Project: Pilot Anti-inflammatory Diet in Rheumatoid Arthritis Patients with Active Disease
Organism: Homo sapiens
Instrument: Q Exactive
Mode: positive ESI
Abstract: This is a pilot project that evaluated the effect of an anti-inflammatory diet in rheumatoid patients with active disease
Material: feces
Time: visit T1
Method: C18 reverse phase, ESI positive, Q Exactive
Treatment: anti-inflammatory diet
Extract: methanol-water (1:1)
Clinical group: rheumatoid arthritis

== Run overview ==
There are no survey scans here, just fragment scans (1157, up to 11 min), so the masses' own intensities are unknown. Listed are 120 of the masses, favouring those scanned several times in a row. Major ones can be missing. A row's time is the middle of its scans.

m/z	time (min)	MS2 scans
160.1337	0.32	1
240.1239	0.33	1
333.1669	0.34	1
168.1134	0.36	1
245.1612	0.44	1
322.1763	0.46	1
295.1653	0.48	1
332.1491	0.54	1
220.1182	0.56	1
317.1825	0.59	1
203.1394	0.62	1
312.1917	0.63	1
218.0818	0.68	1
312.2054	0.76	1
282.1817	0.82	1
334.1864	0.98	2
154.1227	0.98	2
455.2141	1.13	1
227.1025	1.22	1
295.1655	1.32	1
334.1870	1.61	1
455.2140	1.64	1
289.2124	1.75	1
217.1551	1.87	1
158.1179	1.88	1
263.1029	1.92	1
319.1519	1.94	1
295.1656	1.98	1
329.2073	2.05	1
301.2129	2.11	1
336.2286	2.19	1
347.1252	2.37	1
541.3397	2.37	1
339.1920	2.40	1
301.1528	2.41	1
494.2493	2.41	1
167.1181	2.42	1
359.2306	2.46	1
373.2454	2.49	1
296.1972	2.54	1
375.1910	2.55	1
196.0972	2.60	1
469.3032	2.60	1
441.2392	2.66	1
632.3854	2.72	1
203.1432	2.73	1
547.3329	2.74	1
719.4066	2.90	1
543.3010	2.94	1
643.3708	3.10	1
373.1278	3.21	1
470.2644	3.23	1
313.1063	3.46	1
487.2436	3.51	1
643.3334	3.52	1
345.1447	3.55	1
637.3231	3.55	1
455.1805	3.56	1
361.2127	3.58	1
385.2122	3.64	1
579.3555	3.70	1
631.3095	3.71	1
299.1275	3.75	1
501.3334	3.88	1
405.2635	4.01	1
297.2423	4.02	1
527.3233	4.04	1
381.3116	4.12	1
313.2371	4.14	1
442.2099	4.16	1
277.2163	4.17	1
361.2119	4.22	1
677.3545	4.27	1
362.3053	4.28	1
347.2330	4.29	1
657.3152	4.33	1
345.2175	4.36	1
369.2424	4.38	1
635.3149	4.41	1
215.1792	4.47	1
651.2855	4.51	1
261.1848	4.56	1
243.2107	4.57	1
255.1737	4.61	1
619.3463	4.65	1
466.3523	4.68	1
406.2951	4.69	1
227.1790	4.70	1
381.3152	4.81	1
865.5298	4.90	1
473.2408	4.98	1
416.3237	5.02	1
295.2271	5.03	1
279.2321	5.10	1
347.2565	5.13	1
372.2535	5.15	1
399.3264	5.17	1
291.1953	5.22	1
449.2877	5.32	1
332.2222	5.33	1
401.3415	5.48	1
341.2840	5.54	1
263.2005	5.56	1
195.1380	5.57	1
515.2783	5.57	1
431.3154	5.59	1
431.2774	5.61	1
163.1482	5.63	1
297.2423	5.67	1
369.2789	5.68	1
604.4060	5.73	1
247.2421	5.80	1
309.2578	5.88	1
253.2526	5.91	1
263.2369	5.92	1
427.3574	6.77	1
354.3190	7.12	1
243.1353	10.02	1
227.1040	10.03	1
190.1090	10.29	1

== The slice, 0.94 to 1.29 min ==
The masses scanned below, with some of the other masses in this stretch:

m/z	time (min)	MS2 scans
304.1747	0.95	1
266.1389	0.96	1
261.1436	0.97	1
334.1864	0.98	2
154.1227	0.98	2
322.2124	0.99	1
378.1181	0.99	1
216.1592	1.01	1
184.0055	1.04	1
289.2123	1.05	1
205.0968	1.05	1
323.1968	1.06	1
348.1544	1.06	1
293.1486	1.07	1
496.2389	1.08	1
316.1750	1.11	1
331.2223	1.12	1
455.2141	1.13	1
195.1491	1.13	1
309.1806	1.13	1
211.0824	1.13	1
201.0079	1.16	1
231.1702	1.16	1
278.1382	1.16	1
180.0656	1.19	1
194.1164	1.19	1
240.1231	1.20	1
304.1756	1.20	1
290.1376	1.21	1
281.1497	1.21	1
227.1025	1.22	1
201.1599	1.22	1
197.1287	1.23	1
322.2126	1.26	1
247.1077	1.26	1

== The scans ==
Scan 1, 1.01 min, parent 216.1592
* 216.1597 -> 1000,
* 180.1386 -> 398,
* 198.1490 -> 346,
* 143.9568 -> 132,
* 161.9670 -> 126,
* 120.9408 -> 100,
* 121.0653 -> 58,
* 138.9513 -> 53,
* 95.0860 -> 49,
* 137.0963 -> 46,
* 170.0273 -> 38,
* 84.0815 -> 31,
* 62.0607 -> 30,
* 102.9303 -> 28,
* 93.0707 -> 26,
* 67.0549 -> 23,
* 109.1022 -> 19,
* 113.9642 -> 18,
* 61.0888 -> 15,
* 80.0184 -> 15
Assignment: Ion formula C11H22NO3+; adduct and structure open. (p = 0.99).
Assigned peaks:
m/z 216.1597 C11H22NO3+ precursor
m/z 198.1490 C11H20NO2+ loss of H2O
m/z 180.1386 C11H18NO+ loss of 2 H2O
m/z 137.0963 C9H13O+
m/z 121.0653 C8H9O+
m/z 109.1022 C8H13+
m/z 95.0860 C7H11+
m/z 93.0707 C7H9+
m/z 84.0815 C5H10N+
m/z 67.0549 C5H7+
m/z 62.0607 C2H8NO+

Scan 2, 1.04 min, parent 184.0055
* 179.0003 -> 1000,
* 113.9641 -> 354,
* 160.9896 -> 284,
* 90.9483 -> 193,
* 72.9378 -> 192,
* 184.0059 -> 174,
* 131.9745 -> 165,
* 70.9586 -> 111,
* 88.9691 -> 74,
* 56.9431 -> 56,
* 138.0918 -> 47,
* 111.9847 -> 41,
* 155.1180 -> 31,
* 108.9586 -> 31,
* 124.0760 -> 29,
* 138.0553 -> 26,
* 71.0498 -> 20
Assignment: Likely inorganic or metal-containing ion. (p = 0.80)

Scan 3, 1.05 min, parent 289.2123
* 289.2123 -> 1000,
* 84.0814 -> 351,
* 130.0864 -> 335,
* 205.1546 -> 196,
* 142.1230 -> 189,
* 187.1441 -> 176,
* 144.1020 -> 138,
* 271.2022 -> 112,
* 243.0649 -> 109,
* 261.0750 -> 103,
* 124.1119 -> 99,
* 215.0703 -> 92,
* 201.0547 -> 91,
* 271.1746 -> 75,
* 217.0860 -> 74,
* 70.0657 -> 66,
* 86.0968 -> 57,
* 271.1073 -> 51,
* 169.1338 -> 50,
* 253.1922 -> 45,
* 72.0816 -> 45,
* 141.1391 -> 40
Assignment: C14H29N2O4+; most likely C14H28N2O4 as [M+H]+. No structure assigned. (p = 0.90).
Assigned peaks:
m/z 289.2123 C14H29N2O4+ precursor
m/z 271.2022 C14H27N2O3+ loss of H2O
m/z 253.1922 C14H25N2O2+ loss of 2 H2O
m/z 205.1546 C9H21N2O3+ loss of C5H8O
m/z 187.1441 C9H19N2O2+
m/z 169.1338 C9H17N2O+
m/z 144.1020 C7H14NO2+
m/z 142.1230 C8H16NO+
m/z 141.1391 C8H17N2+
m/z 130.0864 C6H12NO2+
m/z 124.1119 C8H14N+
m/z 86.0968 C5H12N+
m/z 84.0814 C5H10N+
m/z 72.0816 C4H10N+
m/z 70.0657 C4H8N+

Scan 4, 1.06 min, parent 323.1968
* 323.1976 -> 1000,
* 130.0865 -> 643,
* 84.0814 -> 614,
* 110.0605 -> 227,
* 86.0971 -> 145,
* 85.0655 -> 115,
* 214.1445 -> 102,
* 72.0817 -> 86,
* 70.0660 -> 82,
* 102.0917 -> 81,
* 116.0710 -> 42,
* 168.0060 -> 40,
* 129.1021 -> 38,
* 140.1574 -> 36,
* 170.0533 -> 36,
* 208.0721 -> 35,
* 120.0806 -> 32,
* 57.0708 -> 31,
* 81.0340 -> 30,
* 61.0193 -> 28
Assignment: Tentative composition C17H27N2O4+. (p = 0.73).
Assigned peaks:
m/z 323.1976 C17H27N2O4+ precursor
m/z 214.1445 C11H20NO3+
m/z 130.0865 C6H12NO2+
m/z 129.1021 C6H13N2O+
m/z 120.0806 C8H10N+
m/z 116.0710 C5H10NO2+
m/z 110.0605 C6H8NO+
m/z 102.0917 C5H12NO+
m/z 86.0971 C5H12N+
m/z 85.0655 C5H9O+
m/z 84.0814 C5H10N+
m/z 81.0340 C5H5O+
m/z 72.0817 C4H10N+
m/z 70.0660 C4H8N+
m/z 57.0708 C4H9+

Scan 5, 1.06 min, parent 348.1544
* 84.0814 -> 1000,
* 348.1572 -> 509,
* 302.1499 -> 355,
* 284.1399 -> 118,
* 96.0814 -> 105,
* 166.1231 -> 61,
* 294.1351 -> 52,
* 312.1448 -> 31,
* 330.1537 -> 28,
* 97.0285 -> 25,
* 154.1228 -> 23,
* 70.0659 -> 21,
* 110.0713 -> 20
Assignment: Precursor loses CH2O2 to 302.1499, CH2O2 + H2O to 284.1399. Low-mass fragments fit 166.1231 C10H16NO+, 96.0814 C6H10N+, 84.0814 C5H10N+. Possible markers: 84.0814 (lysine or pipecolate immonium). Ranked ion formulas (unconfirmed): C17H22N3O5+ 0.31; C13H28NNaO6P+ 0.10. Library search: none.

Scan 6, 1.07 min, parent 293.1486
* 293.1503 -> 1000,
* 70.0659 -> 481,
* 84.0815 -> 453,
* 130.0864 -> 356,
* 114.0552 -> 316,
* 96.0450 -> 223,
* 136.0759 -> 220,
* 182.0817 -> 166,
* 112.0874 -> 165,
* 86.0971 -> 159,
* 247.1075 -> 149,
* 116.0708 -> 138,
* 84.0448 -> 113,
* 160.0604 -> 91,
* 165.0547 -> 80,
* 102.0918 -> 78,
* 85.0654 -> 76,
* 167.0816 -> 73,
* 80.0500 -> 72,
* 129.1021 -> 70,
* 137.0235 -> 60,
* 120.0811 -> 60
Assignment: Tentative composition C15H21N2O4+. This scan alone may not settle the call. (p = 0.75).
Assigned peaks:
m/z 293.1503 C15H21N2O4+ precursor
m/z 247.1075 C13H15N2O3+ loss of C2H6O
m/z 182.0817 C9H12NO3+
m/z 167.0816 C8H11N2O2+
m/z 165.0547 C9H9O3+
m/z 160.0604 C6H10NO4+
m/z 137.0235 C7H5O3+
m/z 136.0759 C8H10NO+
m/z 130.0864 C6H12NO2+
m/z 129.1021 C6H13N2O+
m/z 120.0811 C8H10N+
m/z 116.0708 C5H10NO2+
m/z 114.0552 C5H8NO2+
m/z 102.0918 C5H12NO+
m/z 96.0450 C5H6NO+
m/z 86.0971 C5H12N+
m/z 85.0654 C5H9O+
m/z 84.0815 C5H10N+
m/z 84.0448 C4H6NO+
m/z 80.0500 C5H6N+
m/z 70.0659 C4H8N+

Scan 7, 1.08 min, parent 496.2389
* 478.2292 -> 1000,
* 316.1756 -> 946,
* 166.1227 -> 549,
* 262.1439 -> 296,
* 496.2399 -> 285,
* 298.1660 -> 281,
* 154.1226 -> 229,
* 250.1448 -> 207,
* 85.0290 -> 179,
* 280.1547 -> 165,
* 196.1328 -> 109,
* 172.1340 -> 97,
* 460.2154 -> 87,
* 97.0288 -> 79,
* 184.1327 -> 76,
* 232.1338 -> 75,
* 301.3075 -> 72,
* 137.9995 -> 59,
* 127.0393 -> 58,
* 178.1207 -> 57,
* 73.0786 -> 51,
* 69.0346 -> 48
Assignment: C21H38NO12+; most likely C21H37NO12 as [M+H]+. No structure assigned. (p = 0.97). Class: Organooxygen compounds.
Assigned peaks:
m/z 496.2399 C21H38NO12+ precursor
m/z 478.2292 C21H36NO11+ loss of H2O
m/z 316.1756 C15H26NO6+
m/z 298.1660 C15H24NO5+
m/z 262.1439 C15H20NO3+
m/z 250.1448 C14H20NO3+
m/z 232.1338 C14H18NO2+
m/z 196.1328 C11H18NO2+
m/z 184.1327 C10H18NO2+
m/z 172.1340 C9H18NO2+
m/z 166.1227 C10H16NO+
m/z 154.1226 C9H16NO+
m/z 127.0393 C6H7O3+
m/z 97.0288 C5H5O2+
m/z 85.0290 C4H5O2+
m/z 69.0346 C4H5O+

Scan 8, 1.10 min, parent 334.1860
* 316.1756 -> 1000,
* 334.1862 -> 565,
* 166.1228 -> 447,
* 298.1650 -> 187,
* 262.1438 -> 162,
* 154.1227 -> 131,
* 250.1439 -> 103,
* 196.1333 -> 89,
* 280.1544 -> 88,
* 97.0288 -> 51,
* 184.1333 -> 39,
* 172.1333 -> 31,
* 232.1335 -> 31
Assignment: C15H28NO7+; most likely C15H27NO7 as [M+H]+. No structure assigned. (p = 0.91).
Assigned peaks:
m/z 334.1862 C15H28NO7+ precursor
m/z 316.1756 C15H26NO6+ loss of H2O
m/z 298.1650 C15H24NO5+ loss of 2 H2O
m/z 280.1544 C15H22NO4+ loss of 3 H2O
m/z 262.1438 C15H20NO3+
m/z 250.1439 C14H20NO3+
m/z 196.1333 C11H18NO2+
m/z 166.1228 C10H16NO+
m/z 154.1227 C9H16NO+
m/z 97.0288 C5H5O2+

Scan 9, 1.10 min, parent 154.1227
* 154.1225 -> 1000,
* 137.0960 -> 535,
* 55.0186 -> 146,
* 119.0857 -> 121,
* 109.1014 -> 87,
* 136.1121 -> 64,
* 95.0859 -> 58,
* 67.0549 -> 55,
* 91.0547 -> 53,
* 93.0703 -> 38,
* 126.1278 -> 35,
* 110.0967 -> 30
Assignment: Ion formula C9H16NO+; adduct and structure open. (p = 1.00).
Assigned peaks:
m/z 154.1225 C9H16NO+ precursor
m/z 137.0960 C9H13O+ loss of NH3
m/z 136.1121 C9H14N+ loss of H2O
m/z 126.1278 C8H16N+ loss of CO
m/z 119.0857 C9H11+ loss of H2O + NH3
m/z 110.0967 C7H12N+ loss of C2H4O
m/z 109.1014 C8H13+ loss of CH3NO
m/z 95.0859 C7H11+ loss of C2H5NO
m/z 93.0703 C7H9+ loss of C2H7NO
m/z 91.0547 C7H7+
m/z 67.0549 C5H7+ loss of C4H9NO
m/z 55.0186 C3H3O+ loss of C6H13N

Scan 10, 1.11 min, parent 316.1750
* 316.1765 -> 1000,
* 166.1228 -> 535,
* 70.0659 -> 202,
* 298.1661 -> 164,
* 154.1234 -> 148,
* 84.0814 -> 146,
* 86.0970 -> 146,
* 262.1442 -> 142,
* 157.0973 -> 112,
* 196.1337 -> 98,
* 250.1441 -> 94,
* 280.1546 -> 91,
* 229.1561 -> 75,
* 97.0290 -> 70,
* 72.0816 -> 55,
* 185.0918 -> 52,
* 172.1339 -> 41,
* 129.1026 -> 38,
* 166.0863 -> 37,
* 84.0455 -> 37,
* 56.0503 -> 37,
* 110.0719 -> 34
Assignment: Ion formula C15H26NO6+; adduct and structure open. This scan alone may not settle the call. (p = 0.92).
Assigned peaks:
m/z 316.1765 C15H26NO6+ precursor
m/z 298.1661 C15H24NO5+ loss of H2O
m/z 280.1546 C15H22NO4+ loss of 2 H2O
m/z 262.1442 C15H20NO3+ loss of 3 H2O
m/z 250.1441 C14H20NO3+
m/z 196.1337 C11H18NO2+
m/z 172.1339 C9H18NO2+
m/z 166.1228 C10H16NO+
m/z 166.0863 C9H12NO2+
m/z 154.1234 C9H16NO+
m/z 97.0290 C5H5O2+
m/z 86.0970 C5H12N+
m/z 84.0814 C5H10N+
m/z 84.0455 C4H6NO+
m/z 72.0816 C4H10N+
m/z 70.0659 C4H8N+
m/z 56.0503 C3H6N+

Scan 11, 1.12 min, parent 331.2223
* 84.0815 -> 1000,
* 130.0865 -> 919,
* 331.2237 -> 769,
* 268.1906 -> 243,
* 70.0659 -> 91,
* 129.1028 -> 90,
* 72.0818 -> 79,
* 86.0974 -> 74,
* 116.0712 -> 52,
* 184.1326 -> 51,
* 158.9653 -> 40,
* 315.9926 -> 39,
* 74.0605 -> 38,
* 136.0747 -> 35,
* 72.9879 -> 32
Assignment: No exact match. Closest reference: Lys-C8:0, CCCCCCCC(=O)NC(CCCCN)C(=O)O ([M+H]+ 273.2173), shifted by +58.0055 (+C2H2O2). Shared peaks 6, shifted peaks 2. Formula C16H30N2O5, [M+H]+. The link is tentative.
Assigned peaks:
m/z 331.2237 C16H31N2O5+ precursor
m/z 268.1906 C15H26NO3+ loss of CH5NO2
m/z 130.0865 C6H12NO2+
m/z 129.1028 C6H13N2O+
m/z 116.0712 C5H10NO2+
m/z 86.0974 C5H12N+
m/z 84.0815 C5H10N+
m/z 72.0818 C4H10N+
m/z 70.0659 C4H8N+

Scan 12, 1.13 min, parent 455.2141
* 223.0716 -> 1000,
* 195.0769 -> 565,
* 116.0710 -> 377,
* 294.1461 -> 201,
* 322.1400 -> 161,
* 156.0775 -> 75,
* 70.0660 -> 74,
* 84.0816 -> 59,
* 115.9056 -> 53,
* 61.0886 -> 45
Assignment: Low-mass fragments fit 116.0710 C5H10NO2+, 84.0816 C5H10N+, 70.0660 C4H8N+. Ranked ion formulas (unconfirmed): C20H31N4O8+ 0.28. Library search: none.

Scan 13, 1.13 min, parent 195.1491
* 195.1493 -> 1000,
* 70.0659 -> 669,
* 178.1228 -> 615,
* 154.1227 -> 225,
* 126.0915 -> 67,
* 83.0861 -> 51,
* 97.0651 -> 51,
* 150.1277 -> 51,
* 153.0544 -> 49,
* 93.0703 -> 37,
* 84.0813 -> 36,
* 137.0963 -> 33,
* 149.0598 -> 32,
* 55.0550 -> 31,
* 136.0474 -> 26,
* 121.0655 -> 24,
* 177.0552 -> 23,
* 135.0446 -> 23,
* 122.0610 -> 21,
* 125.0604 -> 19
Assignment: Ion formula C11H19N2O+; adduct and structure open. (p = 0.99).
Assigned peaks:
m/z 195.1493 C11H19N2O+ precursor
m/z 178.1228 C11H16NO+ loss of NH3
m/z 154.1227 C9H16NO+ loss of C2H3N
m/z 150.1277 C10H16N+ loss of CH3NO
m/z 137.0963 C9H13O+ loss of C2H6N2
m/z 126.0915 C7H12NO+ loss of C4H7N
m/z 97.0651 C6H9O+ loss of C5H10N2
m/z 93.0703 C7H9+
m/z 84.0813 C5H10N+
m/z 83.0861 C6H11+
m/z 70.0659 C4H8N+
m/z 55.0550 C4H7+

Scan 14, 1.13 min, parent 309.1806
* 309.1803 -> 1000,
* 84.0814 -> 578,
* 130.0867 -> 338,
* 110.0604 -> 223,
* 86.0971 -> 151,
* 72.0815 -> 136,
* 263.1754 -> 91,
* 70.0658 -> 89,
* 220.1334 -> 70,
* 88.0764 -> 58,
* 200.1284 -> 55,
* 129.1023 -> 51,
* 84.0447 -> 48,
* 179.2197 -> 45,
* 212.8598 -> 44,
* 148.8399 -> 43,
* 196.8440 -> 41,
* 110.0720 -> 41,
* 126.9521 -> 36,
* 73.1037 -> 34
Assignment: Tentative composition C16H25N2O4+. (p = 0.81).
Assigned peaks:
m/z 309.1803 C16H25N2O4+ precursor
m/z 263.1754 C15H23N2O2+ loss of CH2O2
m/z 220.1334 C13H18NO2+ loss of C3H7NO2
m/z 200.1284 C10H18NO3+
m/z 130.0867 C6H12NO2+
m/z 129.1023 C6H13N2O+
m/z 110.0604 C6H8NO+
m/z 88.0764 C4H10NO+
m/z 86.0971 C5H12N+
m/z 84.0814 C5H10N+
m/z 84.0447 C4H6NO+
m/z 72.0815 C4H10N+
m/z 70.0658 C4H8N+

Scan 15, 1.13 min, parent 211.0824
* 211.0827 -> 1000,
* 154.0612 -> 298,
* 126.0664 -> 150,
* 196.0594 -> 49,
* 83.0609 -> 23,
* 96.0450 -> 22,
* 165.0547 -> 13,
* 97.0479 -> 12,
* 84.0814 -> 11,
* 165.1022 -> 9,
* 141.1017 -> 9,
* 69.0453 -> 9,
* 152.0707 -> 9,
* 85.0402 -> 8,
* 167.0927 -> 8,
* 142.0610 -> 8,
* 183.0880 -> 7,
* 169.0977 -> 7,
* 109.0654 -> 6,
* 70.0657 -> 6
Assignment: [M+H]+, C8H10N4O3, c1(=O)n(C)c(=O)c2c(nc(O)n2C)n1C, 1,3,7-trimethyluric acid [level 2].
Assigned peaks:
m/z 211.0827 C8H11N4O3+ precursor
m/z 196.0594 C7H8N4O3+•
m/z 167.0927 C7H11N4O+ loss of CO2
m/z 154.0612 C6H8N3O2+ loss of C2H3NO
m/z 126.0664 C5H8N3O+ loss of C3H3NO2
m/z 83.0609 C4H7N2+

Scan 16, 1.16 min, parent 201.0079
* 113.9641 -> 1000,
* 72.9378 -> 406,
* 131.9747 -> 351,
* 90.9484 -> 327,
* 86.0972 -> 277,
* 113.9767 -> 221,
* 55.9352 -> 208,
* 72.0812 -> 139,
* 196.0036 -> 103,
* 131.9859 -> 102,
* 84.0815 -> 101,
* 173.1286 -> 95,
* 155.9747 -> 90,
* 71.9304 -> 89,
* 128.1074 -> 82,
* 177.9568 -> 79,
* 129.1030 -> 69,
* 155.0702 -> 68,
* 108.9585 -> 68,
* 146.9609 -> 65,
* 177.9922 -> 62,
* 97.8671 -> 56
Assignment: Likely inorganic or metal-containing ion. (p = 0.80)

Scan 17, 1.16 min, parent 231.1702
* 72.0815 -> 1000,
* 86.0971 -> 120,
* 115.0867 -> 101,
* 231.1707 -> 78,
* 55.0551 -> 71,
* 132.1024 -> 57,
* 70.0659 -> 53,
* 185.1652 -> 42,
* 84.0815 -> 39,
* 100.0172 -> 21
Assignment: C11H23N2O3+; most likely C11H22N2O3 as [M+H]+. No structure assigned. (p = 0.98).
Assigned peaks:
m/z 231.1707 C11H23N2O3+ precursor
m/z 185.1652 C10H21N2O+ loss of CH2O2
m/z 132.1024 C6H14NO2+ loss of C5H9NO
m/z 115.0867 C5H11N2O+
m/z 86.0971 C5H12N+
m/z 72.0815 C4H10N+
m/z 70.0659 C4H8N+
m/z 55.0551 C4H7+
Candidates for C11H22N2O3 [M+H]+, with the chance of each:
Valylleucine, CC(C)CC(NC(=O)C(N)C(C)C)C(=O)O, p=0.08
ValylIsoleucine, CCC(C)C(NC(=O)C(N)C(C)C)C(=O)O, p=0.05
other, p=0.87

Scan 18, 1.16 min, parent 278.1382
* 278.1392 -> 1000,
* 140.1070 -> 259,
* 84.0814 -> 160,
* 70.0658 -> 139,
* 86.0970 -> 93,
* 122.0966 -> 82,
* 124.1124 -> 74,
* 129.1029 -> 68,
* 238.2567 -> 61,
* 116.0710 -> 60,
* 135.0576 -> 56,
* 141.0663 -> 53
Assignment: Ranked ion formulas (unconfirmed): C15H20NO4+ 0.82. If C15H20NO4+: assigned ions: 140.1070 C8H14NO+, 124.1124 C8H14N+, 122.0966 C8H12N+, 116.0710 C5H10NO2+, 86.0970 C5H12N+, 84.0814 C5H10N+, 70.0658 C4H8N+. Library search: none.

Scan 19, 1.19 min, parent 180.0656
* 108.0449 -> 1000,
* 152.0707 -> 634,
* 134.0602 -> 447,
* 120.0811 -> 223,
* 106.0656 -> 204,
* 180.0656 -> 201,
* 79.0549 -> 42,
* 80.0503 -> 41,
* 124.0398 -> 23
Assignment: Ion formula C9H10NO3+; adduct and structure open. (p = 1.00).
Assigned peaks:
m/z 180.0656 C9H10NO3+ precursor
m/z 152.0707 C8H10NO2+ loss of CO
m/z 134.0602 C8H8NO+ loss of CH2O2
m/z 108.0449 C6H6NO+ loss of C3H4O2
m/z 106.0656 C7H8N+ loss of C2H2O3
m/z 80.0503 C5H6N+
m/z 79.0549 C6H7+
Candidates, with the chance of each:
2-[2-formyl-5-(hydroxymethyl)pyrrol-1-yl]propanoic acid, CC(C(=O)O)n1c(C=O)ccc1CO as [M+H-H2O]+ (in silico), p=0.17
CC1C(=O)OCc2ccc(C=O)n21 as [M+H]+, p=0.04
other, p=0.79

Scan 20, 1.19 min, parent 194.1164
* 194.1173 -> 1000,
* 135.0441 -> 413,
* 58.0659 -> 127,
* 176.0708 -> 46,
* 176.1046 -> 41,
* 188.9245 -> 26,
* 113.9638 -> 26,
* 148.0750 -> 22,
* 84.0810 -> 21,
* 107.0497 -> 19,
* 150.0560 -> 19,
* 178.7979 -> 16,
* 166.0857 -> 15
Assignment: C11H16NO2+; most likely C11H15NO2 as [M+H]+. No structure assigned. (p = 0.72).
Assigned peaks:
m/z 194.1173 C11H16NO2+ precursor
m/z 150.0560 C8H8NO2+ loss of C3H8
m/z 135.0441 C8H7O2+ loss of C3H9N
m/z 107.0497 C7H7O+ loss of C4H9NO
m/z 84.0810 C5H10N+
m/z 58.0659 C3H8N+
Candidates for C11H15NO2 [M+H]+, with the chance of each:
Butyl 4-aminobenzoate, CCCCOC(=O)c1ccc(N)cc1, p=0.07
pentyl pyridine-4-carboxylate, CCCCCOC(=O)c1ccncc1, p=0.04
other, p=0.89

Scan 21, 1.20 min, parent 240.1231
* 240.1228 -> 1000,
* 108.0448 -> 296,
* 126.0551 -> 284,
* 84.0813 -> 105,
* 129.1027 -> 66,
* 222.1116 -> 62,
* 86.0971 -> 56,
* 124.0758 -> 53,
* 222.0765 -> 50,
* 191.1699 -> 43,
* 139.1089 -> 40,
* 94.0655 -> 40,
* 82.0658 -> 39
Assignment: C12H18NO4+; most likely C12H17NO4 as [M+H]+. No structure assigned. (p = 0.93).
Assigned peaks:
m/z 240.1228 C12H18NO4+ precursor
m/z 126.0551 C6H8NO2+
m/z 124.0758 C7H10NO+
m/z 108.0448 C6H6NO+
m/z 94.0655 C6H8N+
m/z 86.0971 C5H12N+
m/z 84.0813 C5H10N+
m/z 82.0658 C5H8N+

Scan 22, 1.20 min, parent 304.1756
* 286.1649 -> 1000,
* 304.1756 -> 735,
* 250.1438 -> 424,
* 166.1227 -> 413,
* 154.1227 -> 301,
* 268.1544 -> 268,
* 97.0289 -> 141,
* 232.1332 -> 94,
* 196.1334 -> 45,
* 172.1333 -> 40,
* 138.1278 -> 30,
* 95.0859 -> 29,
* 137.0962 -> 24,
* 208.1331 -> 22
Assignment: C14H26NO6+; most likely C14H25NO6 as [M+H]+. No structure assigned. (p = 0.99).
Assigned peaks:
m/z 304.1756 C14H26NO6+ precursor
m/z 286.1649 C14H24NO5+ loss of H2O
m/z 268.1544 C14H22NO4+ loss of 2 H2O
m/z 250.1438 C14H20NO3+ loss of 3 H2O
m/z 232.1332 C14H18NO2+
m/z 196.1334 C11H18NO2+
m/z 166.1227 C10H16NO+
m/z 154.1227 C9H16NO+
m/z 97.0289 C5H5O2+
Candidates for C14H25NO6 [M+H]+, with the chance of each:
O=C(O)CC1(CNCC2(O)OCC(O)C2O)CCCCC1 (in silico), p=0.14
CC(C)CC1CC(=O)N(CC2(O)OCC(O)C(O)C2O)C1, p=0.03
other, p=0.83

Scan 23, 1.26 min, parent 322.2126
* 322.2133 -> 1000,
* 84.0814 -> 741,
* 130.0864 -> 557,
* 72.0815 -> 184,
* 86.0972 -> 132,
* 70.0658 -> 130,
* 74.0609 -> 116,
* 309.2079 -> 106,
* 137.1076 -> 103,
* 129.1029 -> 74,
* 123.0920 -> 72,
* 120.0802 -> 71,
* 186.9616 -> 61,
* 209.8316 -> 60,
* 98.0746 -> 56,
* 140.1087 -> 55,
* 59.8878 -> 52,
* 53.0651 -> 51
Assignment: Tentative composition C17H28N3O3+. (p = 0.69).
Assigned peaks:
m/z 322.2133 C17H28N3O3+ precursor
m/z 137.1076 C8H13N2+
m/z 130.0864 C6H12NO2+
m/z 129.1029 C6H13N2O+
m/z 123.0920 C7H11N2+
m/z 120.0802 C8H10N+
m/z 86.0972 C5H12N+
m/z 84.0814 C5H10N+
m/z 74.0609 C3H8NO+
m/z 72.0815 C4H10N+
m/z 70.0658 C4H8N+

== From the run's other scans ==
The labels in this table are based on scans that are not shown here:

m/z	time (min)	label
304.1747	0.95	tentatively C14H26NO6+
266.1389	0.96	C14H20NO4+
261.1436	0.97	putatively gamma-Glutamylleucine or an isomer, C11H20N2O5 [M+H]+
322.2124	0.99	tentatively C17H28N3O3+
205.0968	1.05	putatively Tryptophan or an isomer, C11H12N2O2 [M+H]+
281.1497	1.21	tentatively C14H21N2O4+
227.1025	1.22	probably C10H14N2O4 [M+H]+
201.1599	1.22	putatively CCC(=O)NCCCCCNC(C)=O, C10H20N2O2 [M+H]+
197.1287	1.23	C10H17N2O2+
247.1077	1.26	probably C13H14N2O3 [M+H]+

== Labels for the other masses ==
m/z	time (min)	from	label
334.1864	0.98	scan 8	probably C15H27NO7 [M+H]+
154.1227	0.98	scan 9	C9H16NO+
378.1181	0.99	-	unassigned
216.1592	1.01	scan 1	C11H22NO3+
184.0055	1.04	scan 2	probably an inorganic or metal-containing ion
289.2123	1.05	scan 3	probably C14H28N2O4 [M+H]+
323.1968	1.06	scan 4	tentatively C17H27N2O4+
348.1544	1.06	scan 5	unassigned
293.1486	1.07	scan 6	tentatively C15H21N2O4+
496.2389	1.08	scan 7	probably C21H37NO12 [M+H]+
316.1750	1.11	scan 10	probably C15H26NO6+
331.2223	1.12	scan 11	probably C16H30N2O5 [M+H]+
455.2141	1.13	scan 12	unassigned
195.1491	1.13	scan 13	C11H19N2O+
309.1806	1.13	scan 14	tentatively C16H25N2O4+
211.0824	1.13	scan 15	putatively 1,3,7-trimethyluric acid, C8H10N4O3 [M+H]+
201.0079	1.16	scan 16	probably an inorganic or metal-containing ion
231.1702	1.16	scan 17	probably C11H22N2O3 [M+H]+
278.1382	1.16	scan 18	unassigned
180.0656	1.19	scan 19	C9H10NO3+
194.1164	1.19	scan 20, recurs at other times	probably C11H15NO2 [M+H]+ (perhaps background, or a peak's tail)
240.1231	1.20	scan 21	probably C12H17NO4 [M+H]+
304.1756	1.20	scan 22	probably C14H25NO6 [M+H]+
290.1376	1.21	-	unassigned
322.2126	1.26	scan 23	tentatively C17H28N3O3+